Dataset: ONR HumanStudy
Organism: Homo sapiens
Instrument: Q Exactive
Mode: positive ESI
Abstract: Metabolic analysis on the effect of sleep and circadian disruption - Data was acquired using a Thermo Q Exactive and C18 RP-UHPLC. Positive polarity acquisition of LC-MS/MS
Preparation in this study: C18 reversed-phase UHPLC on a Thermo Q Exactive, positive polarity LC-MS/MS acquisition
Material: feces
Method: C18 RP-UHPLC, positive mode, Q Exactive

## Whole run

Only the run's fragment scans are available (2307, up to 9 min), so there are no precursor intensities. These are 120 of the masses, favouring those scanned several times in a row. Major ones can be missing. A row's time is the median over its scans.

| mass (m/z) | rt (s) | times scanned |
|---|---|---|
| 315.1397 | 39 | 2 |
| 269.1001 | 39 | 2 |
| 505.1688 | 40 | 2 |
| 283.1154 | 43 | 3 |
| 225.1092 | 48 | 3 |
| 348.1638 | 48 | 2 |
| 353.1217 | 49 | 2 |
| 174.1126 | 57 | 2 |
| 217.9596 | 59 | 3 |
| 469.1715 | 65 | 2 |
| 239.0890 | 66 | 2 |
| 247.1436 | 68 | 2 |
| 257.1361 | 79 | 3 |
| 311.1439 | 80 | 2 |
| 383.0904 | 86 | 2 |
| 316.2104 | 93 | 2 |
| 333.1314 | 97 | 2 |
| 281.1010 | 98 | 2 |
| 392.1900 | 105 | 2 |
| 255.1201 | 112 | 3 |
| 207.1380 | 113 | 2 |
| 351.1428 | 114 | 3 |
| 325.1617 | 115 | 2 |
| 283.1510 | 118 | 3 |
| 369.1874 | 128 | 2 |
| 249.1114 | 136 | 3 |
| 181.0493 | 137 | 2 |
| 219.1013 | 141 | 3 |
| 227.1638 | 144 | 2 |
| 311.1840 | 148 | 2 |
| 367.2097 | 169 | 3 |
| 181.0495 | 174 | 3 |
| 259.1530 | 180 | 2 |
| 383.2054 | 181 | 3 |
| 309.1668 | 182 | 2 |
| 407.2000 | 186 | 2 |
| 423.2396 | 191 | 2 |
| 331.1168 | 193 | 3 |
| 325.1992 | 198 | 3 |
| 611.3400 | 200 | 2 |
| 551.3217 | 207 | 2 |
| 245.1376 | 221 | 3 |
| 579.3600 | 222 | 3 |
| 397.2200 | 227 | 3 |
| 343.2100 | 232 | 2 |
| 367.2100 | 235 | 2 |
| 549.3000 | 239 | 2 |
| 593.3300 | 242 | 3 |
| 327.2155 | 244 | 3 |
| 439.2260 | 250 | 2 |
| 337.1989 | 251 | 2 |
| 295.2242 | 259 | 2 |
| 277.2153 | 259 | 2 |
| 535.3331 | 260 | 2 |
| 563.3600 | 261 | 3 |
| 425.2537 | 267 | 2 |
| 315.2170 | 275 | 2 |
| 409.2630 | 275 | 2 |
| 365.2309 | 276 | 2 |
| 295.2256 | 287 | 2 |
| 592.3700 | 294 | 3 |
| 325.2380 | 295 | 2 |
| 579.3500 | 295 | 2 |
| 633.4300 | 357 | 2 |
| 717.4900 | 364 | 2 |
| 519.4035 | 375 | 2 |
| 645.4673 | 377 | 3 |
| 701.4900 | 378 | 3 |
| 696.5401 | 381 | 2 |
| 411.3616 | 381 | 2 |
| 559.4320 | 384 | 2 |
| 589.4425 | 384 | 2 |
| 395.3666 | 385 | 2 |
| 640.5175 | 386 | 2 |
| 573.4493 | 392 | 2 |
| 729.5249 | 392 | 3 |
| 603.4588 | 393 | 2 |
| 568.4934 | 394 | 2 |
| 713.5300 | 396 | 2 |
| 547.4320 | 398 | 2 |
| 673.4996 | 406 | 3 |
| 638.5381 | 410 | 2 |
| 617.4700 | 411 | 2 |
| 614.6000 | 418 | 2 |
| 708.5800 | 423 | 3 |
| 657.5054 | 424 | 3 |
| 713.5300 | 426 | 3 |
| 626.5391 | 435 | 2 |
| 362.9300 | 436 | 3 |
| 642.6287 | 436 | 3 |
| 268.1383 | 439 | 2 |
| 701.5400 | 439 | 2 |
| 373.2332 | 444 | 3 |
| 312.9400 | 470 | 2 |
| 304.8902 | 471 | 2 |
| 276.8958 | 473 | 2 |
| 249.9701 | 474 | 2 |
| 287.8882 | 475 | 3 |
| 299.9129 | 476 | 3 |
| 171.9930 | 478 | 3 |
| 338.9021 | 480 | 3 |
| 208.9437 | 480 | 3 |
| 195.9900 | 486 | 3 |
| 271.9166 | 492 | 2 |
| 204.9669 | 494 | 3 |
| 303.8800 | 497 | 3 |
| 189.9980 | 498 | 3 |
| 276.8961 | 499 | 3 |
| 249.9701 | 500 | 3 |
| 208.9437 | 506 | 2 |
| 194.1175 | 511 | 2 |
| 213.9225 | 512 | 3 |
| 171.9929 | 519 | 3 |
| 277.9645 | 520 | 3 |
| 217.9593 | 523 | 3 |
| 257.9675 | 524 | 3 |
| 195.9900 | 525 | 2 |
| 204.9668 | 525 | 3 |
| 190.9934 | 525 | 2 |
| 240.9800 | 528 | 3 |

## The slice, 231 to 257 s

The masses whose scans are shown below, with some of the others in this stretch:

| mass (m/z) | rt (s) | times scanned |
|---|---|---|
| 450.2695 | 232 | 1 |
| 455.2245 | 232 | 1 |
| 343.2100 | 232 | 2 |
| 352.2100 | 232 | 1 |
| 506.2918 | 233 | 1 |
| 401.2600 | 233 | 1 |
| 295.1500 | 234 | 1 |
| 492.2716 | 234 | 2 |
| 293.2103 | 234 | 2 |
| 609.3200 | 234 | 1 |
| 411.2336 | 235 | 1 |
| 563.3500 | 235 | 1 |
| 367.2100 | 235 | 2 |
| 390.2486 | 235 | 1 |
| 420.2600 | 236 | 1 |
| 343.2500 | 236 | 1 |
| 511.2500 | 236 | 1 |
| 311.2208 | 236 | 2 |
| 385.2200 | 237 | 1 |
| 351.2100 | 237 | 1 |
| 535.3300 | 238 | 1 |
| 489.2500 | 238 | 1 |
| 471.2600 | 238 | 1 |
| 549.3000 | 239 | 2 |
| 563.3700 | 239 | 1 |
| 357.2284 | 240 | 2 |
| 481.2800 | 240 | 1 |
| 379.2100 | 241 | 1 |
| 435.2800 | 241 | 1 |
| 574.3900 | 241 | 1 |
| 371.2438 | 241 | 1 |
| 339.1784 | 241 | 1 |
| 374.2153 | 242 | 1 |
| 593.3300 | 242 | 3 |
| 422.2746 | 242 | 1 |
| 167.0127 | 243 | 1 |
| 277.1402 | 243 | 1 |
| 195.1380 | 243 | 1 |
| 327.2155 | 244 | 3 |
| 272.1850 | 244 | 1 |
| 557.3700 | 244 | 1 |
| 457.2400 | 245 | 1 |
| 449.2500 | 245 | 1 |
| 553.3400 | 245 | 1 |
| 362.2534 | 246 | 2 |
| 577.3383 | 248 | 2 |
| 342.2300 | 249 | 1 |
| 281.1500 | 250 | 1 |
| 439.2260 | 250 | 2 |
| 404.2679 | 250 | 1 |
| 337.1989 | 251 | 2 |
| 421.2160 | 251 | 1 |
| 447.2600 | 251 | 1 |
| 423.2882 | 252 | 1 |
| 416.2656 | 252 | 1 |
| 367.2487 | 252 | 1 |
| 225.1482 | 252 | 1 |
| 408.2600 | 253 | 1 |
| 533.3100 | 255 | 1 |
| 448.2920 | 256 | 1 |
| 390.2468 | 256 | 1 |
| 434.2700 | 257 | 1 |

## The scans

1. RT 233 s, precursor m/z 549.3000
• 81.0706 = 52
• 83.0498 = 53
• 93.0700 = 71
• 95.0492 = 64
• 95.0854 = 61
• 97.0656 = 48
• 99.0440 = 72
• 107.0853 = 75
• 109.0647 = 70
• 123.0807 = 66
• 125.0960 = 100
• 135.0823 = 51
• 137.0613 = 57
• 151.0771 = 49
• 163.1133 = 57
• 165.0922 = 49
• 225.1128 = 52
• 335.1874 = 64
Fragments with one fitting formula: 107.0853 C8H11+, 97.0656 C6H9O+, 95.0854 C7H11+, 93.0700 C7H9+, 81.0706 C6H9+.

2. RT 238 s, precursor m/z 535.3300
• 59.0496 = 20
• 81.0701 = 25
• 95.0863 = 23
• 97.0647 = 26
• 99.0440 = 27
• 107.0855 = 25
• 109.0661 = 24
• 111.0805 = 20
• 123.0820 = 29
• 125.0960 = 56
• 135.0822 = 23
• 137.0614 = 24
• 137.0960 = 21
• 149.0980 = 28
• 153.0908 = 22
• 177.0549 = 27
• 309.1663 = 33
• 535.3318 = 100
Fragments with one fitting formula: 107.0855 C8H11+, 95.0863 C7H11+, 81.0701 C6H9+, 59.0496 C3H7O+.

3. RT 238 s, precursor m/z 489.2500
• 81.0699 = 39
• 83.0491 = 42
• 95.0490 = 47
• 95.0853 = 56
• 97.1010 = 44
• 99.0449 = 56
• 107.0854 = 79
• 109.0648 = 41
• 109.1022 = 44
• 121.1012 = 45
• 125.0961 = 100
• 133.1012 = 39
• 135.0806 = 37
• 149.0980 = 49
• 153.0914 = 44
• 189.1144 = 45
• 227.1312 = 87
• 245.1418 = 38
Fragments with one fitting formula: 133.1012 C10H13+, 109.1022 C8H13+, 107.0854 C8H11+, 99.0449 C5H7O2+, 97.1010 C7H13+, 95.0853 C7H11+, 81.0699 C6H9+.

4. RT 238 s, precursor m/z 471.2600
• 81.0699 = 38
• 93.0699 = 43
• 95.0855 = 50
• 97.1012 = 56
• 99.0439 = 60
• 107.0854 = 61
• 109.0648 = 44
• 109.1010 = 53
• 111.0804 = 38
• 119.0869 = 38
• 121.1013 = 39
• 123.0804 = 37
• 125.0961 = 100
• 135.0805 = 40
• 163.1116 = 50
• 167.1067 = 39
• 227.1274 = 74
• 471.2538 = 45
Tentative composition C24H39O9+.
Assigned peaks: m/z 81.0699 C6H9+; m/z 93.0699 C7H9+; m/z 95.0855 C7H11+; m/z 97.1012 C7H13+; m/z 99.0439 C5H7O2+; m/z 107.0854 C8H11+; m/z 109.0648 C7H9O+; m/z 109.1010 C8H13+; m/z 111.0804 C7H11O+; m/z 135.0805 C9H11O+; m/z 163.1116 C11H15O+; m/z 167.1067 C10H15O2+; m/z 227.1274 C12H19O4+; m/z 471.2538 C24H39O9+ (precursor)

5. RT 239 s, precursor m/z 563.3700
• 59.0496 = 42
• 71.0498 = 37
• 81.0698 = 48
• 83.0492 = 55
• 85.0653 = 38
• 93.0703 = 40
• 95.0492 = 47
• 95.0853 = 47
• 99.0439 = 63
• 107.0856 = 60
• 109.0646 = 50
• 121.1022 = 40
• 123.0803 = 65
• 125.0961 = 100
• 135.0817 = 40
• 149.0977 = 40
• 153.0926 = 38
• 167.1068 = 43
Fragments with one fitting formula: 107.0856 C8H11+, 95.0853 C7H11+, 93.0703 C7H9+, 81.0698 C6H9+, 59.0496 C3H7O+.

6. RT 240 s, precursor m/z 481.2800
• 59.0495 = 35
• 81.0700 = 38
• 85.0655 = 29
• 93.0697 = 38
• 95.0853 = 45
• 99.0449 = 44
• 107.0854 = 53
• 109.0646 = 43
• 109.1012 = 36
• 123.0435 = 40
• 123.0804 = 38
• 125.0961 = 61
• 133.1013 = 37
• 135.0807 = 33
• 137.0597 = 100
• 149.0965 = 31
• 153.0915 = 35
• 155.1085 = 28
Tentative formulas, best first: C26H41O8+ 0.51. If C26H41O8+: assigned product ions: 153.0915 C9H13O2+, 137.0597 C8H9O2+, 135.0807 C9H11O+, 133.1013 C10H13+, 123.0435 C7H7O2+, 109.1012 C8H13+, 109.0646 C7H9O+, 107.0854 C8H11+, 99.0449 C5H7O2+, 95.0853 C7H11+, 93.0697 C7H9+, 85.0655 C5H9O+, 81.0700 C6H9+, 59.0495 C3H7O+.

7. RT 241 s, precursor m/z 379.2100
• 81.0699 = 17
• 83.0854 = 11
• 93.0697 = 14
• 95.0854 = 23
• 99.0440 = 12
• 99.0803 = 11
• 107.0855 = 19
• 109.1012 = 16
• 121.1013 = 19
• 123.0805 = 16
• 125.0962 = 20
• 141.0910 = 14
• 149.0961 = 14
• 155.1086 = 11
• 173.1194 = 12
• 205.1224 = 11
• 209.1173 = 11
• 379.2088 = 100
Tentative composition C19H32NaO6+. Another ion of the same compound would help confirm this.
Assigned peaks: m/z 81.0699 C6H9+; m/z 83.0854 C6H11+; m/z 93.0697 C7H9+; m/z 95.0854 C7H11+; m/z 99.0440 C5H7O2+; m/z 99.0803 C6H11O+; m/z 107.0855 C8H11+; m/z 109.1012 C8H13+; m/z 141.0910 C8H13O2+; m/z 205.1224 C13H17O2+; m/z 209.1173 C12H17O3+; m/z 379.2088 C19H32NaO6+ (precursor)

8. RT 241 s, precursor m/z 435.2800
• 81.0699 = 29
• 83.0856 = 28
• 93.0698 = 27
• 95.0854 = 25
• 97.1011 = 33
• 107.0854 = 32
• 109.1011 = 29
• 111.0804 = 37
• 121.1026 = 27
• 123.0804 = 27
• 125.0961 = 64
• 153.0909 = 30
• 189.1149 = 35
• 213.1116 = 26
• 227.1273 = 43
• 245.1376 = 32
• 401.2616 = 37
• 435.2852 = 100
Fragments with one fitting formula: 109.1011 C8H13+, 107.0854 C8H11+, 97.1011 C7H13+, 95.0854 C7H11+, 93.0698 C7H9+, 83.0856 C6H11+, 81.0699 C6H9+.

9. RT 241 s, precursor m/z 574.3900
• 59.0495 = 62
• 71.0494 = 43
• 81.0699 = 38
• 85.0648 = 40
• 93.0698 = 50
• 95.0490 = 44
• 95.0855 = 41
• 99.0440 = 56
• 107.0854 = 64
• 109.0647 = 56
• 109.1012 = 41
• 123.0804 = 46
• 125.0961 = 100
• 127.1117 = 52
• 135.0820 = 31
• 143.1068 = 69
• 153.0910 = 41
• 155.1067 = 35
Tentative formulas, best first: C37H52NO4+ 0.26. Fragments with one fitting formula: 109.1012 C8H13+, 107.0854 C8H11+, 95.0855 C7H11+, 93.0698 C7H9+, 81.0699 C6H9+, 59.0495 C3H7O+.

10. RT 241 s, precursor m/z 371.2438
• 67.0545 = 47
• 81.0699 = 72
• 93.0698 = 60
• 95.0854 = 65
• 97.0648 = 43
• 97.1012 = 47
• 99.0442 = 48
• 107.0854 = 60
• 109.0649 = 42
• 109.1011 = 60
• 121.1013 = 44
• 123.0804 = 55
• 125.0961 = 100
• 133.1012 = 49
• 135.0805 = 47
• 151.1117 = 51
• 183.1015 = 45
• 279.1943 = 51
Tentative composition C20H35O6+. Another ion of the same compound would help confirm this.
Assigned peaks: m/z 67.0545 C5H7+; m/z 81.0699 C6H9+; m/z 93.0698 C7H9+; m/z 95.0854 C7H11+; m/z 97.0648 C6H9O+; m/z 97.1012 C7H13+; m/z 99.0442 C5H7O2+; m/z 107.0854 C8H11+; m/z 109.0649 C7H9O+; m/z 109.1011 C8H13+; m/z 133.1012 C10H13+; m/z 135.0805 C9H11O+; m/z 151.1117 C10H15O+; m/z 183.1015 C10H15O3+; m/z 279.1943 C17H27O3+ (C3H8O3 lost)

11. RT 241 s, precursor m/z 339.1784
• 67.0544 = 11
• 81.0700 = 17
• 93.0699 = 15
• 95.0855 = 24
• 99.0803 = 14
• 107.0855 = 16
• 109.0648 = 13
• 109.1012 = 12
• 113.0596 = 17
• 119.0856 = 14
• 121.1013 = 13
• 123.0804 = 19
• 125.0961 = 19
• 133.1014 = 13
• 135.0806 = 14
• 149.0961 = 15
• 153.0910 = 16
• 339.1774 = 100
Tentative composition C16H28NaO6+. Another ion of the same compound would help confirm this.
Assigned peaks: m/z 67.0544 C5H7+; m/z 81.0700 C6H9+; m/z 93.0699 C7H9+; m/z 95.0855 C7H11+; m/z 99.0803 C6H11O+; m/z 107.0855 C8H11+; m/z 109.0648 C7H9O+; m/z 109.1012 C8H13+; m/z 113.0596 C6H9O2+; m/z 119.0856 C9H11+; m/z 133.1014 C10H13+; m/z 135.0806 C9H11O+; m/z 153.0910 C9H13O2+; m/z 339.1774 C16H28NaO6+ (precursor)

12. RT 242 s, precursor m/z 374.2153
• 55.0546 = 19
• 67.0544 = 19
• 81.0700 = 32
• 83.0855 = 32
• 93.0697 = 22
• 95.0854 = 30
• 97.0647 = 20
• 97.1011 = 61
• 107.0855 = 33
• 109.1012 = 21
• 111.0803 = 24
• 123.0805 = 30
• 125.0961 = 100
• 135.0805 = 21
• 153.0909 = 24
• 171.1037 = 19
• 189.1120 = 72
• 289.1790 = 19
Ion C18H32NO7+, likely [M+NH4]+ of C18H28O7; structure open.
Assigned peaks: m/z 55.0546 C4H7+; m/z 67.0544 C5H7+; m/z 81.0700 C6H9+; m/z 83.0855 C6H11+; m/z 93.0697 C7H9+; m/z 95.0854 C7H11+; m/z 97.0647 C6H9O+; m/z 97.1011 C7H13+; m/z 107.0855 C8H11+; m/z 109.1012 C8H13+; m/z 111.0803 C7H11O+; m/z 135.0805 C9H11O+; m/z 153.0909 C9H13O2+; m/z 189.1120 C9H17O4+

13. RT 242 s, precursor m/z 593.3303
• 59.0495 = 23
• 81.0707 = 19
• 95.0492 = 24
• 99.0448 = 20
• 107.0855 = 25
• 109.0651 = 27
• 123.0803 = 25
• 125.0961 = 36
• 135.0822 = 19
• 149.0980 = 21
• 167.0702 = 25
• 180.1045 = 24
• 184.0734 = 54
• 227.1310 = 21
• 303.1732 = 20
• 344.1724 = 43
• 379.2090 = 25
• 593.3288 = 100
Fragments with one fitting formula: 107.0855 C8H11+, 99.0448 C5H7O2+, 81.0707 C6H9+, 59.0495 C3H7O+.

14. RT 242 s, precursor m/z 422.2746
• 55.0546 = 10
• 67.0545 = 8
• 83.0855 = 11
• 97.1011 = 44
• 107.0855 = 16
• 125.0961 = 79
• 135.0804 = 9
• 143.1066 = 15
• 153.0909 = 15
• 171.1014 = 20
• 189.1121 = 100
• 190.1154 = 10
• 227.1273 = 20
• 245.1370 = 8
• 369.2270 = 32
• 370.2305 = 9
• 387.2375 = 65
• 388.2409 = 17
Tentative composition C20H40NO8+.
Assigned peaks: m/z 55.0546 C4H7+; m/z 67.0545 C5H7+; m/z 83.0855 C6H11+; m/z 97.1011 C7H13+; m/z 107.0855 C8H11+; m/z 135.0804 C9H11O+; m/z 143.1066 C8H15O2+; m/z 153.0909 C9H13O2+; m/z 171.1014 C9H15O3+; m/z 189.1121 C9H17O4+; m/z 227.1273 C12H19O4+; m/z 245.1370 C12H21O5+; m/z 369.2270 C20H33O6+ (2 H2O + NH3 lost); m/z 387.2375 C20H35O7+ (H2O + NH3 lost)

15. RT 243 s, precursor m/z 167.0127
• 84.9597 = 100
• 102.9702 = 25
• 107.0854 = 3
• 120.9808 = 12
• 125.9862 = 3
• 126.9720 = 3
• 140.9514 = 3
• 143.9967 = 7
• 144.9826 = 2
Reads as inorganic or metal-containing ion.

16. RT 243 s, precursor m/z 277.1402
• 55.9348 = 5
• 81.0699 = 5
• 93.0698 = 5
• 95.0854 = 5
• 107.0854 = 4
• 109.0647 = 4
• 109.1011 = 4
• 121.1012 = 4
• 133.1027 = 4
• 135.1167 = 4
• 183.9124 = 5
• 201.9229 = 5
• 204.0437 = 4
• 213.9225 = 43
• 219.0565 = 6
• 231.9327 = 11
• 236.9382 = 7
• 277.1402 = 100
Tentative composition C14H22NaO4+. Another ion of the same compound would help confirm this.

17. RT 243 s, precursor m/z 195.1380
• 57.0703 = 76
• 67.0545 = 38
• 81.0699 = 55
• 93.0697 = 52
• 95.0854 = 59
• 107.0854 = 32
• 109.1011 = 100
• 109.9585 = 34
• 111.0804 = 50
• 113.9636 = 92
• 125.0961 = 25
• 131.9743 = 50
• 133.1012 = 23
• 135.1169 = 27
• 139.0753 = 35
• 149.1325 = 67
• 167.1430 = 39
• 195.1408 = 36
Ion C12H19O2+, likely [M+H]+ of C12H18O2; structure open.
Assigned peaks: m/z 57.0703 C4H9+; m/z 67.0545 C5H7+; m/z 81.0699 C6H9+; m/z 93.0697 C7H9+; m/z 95.0854 C7H11+; m/z 107.0854 C8H11+ (C4H8O2 lost); m/z 109.1011 C8H13+ (C4H6O2 lost); m/z 111.0804 C7H11O+ (C5H8O lost); m/z 133.1012 C10H13+ (C2H6O2 lost); m/z 135.1169 C10H15+ (C2H4O2 lost); m/z 139.0753 C8H11O2+ (C4H8 lost); m/z 149.1325 C11H17+ (CH2O2 lost); m/z 167.1430 C11H19O+ (CO lost)

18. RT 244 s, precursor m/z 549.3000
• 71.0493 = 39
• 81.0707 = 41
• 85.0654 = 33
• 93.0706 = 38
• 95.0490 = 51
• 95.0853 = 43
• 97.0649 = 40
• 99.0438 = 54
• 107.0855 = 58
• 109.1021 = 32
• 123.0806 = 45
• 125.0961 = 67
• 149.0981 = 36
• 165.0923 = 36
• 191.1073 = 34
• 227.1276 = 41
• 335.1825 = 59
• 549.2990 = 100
Tentative composition C28H46NaO9+. Another ion of the same compound would help confirm this.
Assigned peaks: m/z 71.0493 C4H7O+; m/z 81.0707 C6H9+; m/z 85.0654 C5H9O+; m/z 93.0706 C7H9+; m/z 95.0490 C6H7O+; m/z 95.0853 C7H11+; m/z 97.0649 C6H9O+; m/z 99.0438 C5H7O2+; m/z 107.0855 C8H11+; m/z 109.1021 C8H13+; m/z 191.1073 C12H15O2+; m/z 227.1276 C12H19O4+; m/z 549.2990 C28H46NaO9+ (precursor)

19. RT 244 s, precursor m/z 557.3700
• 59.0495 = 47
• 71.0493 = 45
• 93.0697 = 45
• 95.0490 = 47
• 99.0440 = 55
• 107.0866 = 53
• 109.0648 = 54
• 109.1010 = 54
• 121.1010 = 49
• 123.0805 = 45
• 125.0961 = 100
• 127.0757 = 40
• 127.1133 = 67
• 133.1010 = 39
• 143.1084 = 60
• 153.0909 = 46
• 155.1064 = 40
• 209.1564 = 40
Ion C30H53O9+, likely [M+H]+ of C30H52O9; structure open.
Assigned peaks: m/z 59.0495 C3H7O+; m/z 71.0493 C4H7O+; m/z 93.0697 C7H9+; m/z 95.0490 C6H7O+; m/z 99.0440 C5H7O2+; m/z 107.0866 C8H11+; m/z 109.0648 C7H9O+; m/z 109.1010 C8H13+; m/z 127.0757 C7H11O2+; m/z 133.1010 C10H13+; m/z 153.0909 C9H13O2+; m/z 155.1064 C9H15O2+

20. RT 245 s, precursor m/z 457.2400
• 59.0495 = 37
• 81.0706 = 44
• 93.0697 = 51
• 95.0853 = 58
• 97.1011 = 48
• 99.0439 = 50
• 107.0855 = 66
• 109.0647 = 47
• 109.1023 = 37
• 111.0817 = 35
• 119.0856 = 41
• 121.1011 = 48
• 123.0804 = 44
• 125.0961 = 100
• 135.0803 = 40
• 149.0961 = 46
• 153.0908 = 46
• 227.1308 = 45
Tentative composition C23H37O9+. Another ion of the same compound would help confirm this.
Assigned peaks: m/z 59.0495 C3H7O+; m/z 81.0706 C6H9+; m/z 93.0697 C7H9+; m/z 95.0853 C7H11+; m/z 97.1011 C7H13+; m/z 99.0439 C5H7O2+; m/z 107.0855 C8H11+; m/z 109.0647 C7H9O+; m/z 109.1023 C8H13+; m/z 111.0817 C7H11O+; m/z 119.0856 C9H11+; m/z 135.0803 C9H11O+; m/z 153.0908 C9H13O2+

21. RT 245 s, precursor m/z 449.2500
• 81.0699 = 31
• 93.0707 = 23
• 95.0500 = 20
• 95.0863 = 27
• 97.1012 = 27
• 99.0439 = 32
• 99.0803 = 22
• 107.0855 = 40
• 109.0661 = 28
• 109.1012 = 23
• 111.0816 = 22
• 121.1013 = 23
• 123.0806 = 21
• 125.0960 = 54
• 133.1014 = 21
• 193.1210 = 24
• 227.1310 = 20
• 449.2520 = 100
Tentative composition C23H38NaO7+. This scan alone may not settle the call.
Assigned peaks: m/z 81.0699 C6H9+; m/z 93.0707 C7H9+; m/z 95.0500 C6H7O+; m/z 95.0863 C7H11+; m/z 97.1012 C7H13+; m/z 99.0439 C5H7O2+; m/z 99.0803 C6H11O+; m/z 107.0855 C8H11+; m/z 109.0661 C7H9O+; m/z 109.1012 C8H13+; m/z 111.0816 C7H11O+; m/z 133.1014 C10H13+; m/z 449.2520 C23H38NaO7+ (precursor)

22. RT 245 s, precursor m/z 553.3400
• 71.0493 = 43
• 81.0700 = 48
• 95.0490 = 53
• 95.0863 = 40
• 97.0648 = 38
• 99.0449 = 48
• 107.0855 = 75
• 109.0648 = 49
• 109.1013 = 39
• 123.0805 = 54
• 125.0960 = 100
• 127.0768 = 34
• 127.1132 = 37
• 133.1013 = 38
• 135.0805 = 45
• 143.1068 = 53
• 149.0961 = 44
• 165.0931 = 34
Tentative formulas, best first: C30H49O9+ 0.08. Fragments with one fitting formula: 133.1013 C10H13+, 109.1013 C8H13+, 107.0855 C8H11+, 99.0449 C5H7O2+, 95.0863 C7H11+, 81.0700 C6H9+.

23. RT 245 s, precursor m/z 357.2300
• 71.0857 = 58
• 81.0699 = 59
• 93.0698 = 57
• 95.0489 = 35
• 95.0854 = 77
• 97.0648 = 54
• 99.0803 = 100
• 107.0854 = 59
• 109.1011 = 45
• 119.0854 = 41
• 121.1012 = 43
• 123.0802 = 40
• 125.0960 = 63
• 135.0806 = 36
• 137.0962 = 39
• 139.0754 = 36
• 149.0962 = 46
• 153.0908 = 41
Tentative composition C19H33O6+. Another ion of the same compound would help confirm this.
Assigned peaks: m/z 71.0857 C5H11+; m/z 81.0699 C6H9+; m/z 93.0698 C7H9+; m/z 95.0489 C6H7O+; m/z 95.0854 C7H11+; m/z 97.0648 C6H9O+; m/z 99.0803 C6H11O+; m/z 107.0854 C8H11+; m/z 109.1011 C8H13+; m/z 119.0854 C9H11+; m/z 135.0806 C9H11O+; m/z 137.0962 C9H13O+; m/z 139.0754 C8H11O2+; m/z 153.0908 C9H13O2+

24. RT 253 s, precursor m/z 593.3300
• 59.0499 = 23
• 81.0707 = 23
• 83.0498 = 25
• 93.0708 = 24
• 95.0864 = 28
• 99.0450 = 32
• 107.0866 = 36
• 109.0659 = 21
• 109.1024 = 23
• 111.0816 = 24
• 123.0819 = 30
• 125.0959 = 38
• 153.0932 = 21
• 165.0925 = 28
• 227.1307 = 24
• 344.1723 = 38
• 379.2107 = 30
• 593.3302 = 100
Tentative composition C33H45N4O6+. This scan alone may not settle the call.
Ranked candidates for C33H44N4O6 [M+H]+: Urobilinogen, CCC1=C(C)C(Cc2[nH]c(Cc3[nH]c(CC4NC(=O)C(C)=C4CC)c(C)c3CCC(=O)O)c(CCC(=O)O)c2C)NC1=O: 0.30; something else: 0.70
Assigned peaks: m/z 59.0499 C3H7O+; m/z 81.0707 C6H9+; m/z 83.0498 C5H7O+; m/z 93.0708 C7H9+; m/z 95.0864 C7H11+; m/z 99.0450 C5H7O2+; m/z 107.0866 C8H11+; m/z 109.0659 C7H9O+; m/z 109.1024 C8H13+; m/z 111.0816 C7H11O+; m/z 593.3302 C33H45N4O6+ (precursor)

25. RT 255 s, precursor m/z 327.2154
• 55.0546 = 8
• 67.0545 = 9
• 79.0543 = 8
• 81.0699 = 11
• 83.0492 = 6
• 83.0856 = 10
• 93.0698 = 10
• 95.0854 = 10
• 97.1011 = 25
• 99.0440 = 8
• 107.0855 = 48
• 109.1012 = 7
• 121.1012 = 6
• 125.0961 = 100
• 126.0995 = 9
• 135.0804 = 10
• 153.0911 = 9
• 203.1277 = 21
Tentative composition C18H31O5+.
Assigned peaks: m/z 55.0546 C4H7+; m/z 67.0545 C5H7+; m/z 79.0543 C6H7+; m/z 81.0699 C6H9+; m/z 83.0492 C5H7O+; m/z 83.0856 C6H11+; m/z 93.0698 C7H9+; m/z 95.0854 C7H11+; m/z 97.1011 C7H13+; m/z 99.0440 C5H7O2+; m/z 107.0855 C8H11+; m/z 109.1012 C8H13+; m/z 135.0804 C9H11O+; m/z 153.0911 C9H13O2+; m/z 203.1277 C10H19O4+

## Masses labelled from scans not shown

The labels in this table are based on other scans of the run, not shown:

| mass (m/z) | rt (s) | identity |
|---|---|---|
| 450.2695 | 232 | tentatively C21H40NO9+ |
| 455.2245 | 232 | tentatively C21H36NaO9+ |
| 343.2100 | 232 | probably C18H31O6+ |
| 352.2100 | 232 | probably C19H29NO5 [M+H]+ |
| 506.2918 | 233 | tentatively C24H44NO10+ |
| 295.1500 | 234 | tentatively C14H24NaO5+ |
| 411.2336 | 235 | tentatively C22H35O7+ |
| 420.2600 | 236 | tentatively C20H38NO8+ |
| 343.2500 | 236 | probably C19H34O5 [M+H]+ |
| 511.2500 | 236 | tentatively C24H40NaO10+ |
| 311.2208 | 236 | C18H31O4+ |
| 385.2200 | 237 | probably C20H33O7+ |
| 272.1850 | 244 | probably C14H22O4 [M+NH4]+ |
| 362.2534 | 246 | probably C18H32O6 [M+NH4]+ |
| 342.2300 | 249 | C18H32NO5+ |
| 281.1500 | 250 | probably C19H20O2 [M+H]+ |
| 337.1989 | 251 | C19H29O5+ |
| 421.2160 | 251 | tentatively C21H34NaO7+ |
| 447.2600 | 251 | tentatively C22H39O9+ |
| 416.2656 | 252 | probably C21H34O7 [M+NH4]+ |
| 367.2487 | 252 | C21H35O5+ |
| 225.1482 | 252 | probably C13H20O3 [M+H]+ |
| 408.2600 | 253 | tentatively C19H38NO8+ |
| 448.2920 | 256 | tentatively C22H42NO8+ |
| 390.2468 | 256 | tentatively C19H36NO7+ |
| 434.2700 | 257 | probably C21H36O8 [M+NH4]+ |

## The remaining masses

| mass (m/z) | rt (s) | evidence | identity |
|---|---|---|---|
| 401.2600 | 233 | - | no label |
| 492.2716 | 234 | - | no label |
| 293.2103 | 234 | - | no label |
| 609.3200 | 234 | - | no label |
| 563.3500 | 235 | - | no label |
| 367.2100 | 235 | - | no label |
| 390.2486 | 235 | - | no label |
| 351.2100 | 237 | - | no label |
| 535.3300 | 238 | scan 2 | no label |
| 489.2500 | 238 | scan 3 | no label |
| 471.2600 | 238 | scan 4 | tentatively C24H39O9+ |
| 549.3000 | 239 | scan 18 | tentatively C28H46NaO9+ |
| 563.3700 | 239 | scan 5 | no label |
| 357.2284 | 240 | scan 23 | tentatively C19H33O6+ |
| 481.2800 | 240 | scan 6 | no label |
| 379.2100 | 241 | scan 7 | tentatively C19H32NaO6+ |
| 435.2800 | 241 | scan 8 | no label |
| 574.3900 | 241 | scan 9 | no label |
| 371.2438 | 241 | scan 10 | tentatively C20H35O6+ |
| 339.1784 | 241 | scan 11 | tentatively C16H28NaO6+ |
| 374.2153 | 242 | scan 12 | probably C18H28O7 [M+NH4]+ |
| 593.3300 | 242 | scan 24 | tentatively C33H45N4O6+ |
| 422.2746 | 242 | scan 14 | tentatively C20H40NO8+ |
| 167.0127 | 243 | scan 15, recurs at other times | probably an inorganic or metal-containing ion (perhaps background, or a peak's tail) |
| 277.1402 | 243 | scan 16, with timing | probably [M+Na]+ of the molecule that gives 272.1850 (C14H22O4) |
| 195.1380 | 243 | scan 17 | probably C12H18O2 [M+H]+ |
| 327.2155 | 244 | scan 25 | tentatively C18H31O5+ |
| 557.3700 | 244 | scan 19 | probably C30H52O9 [M+H]+ |
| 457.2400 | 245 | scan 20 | tentatively C23H37O9+ |
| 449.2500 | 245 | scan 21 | tentatively C23H38NaO7+ |
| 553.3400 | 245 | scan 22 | no label |
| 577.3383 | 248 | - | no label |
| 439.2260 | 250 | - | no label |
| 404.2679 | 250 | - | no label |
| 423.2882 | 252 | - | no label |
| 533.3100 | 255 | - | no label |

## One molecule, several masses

- At 244 s, 2 masses probably come from one molecule, C14H22O4: 272.1850 [M+NH4]+ and 277.1402 [M+Na]+.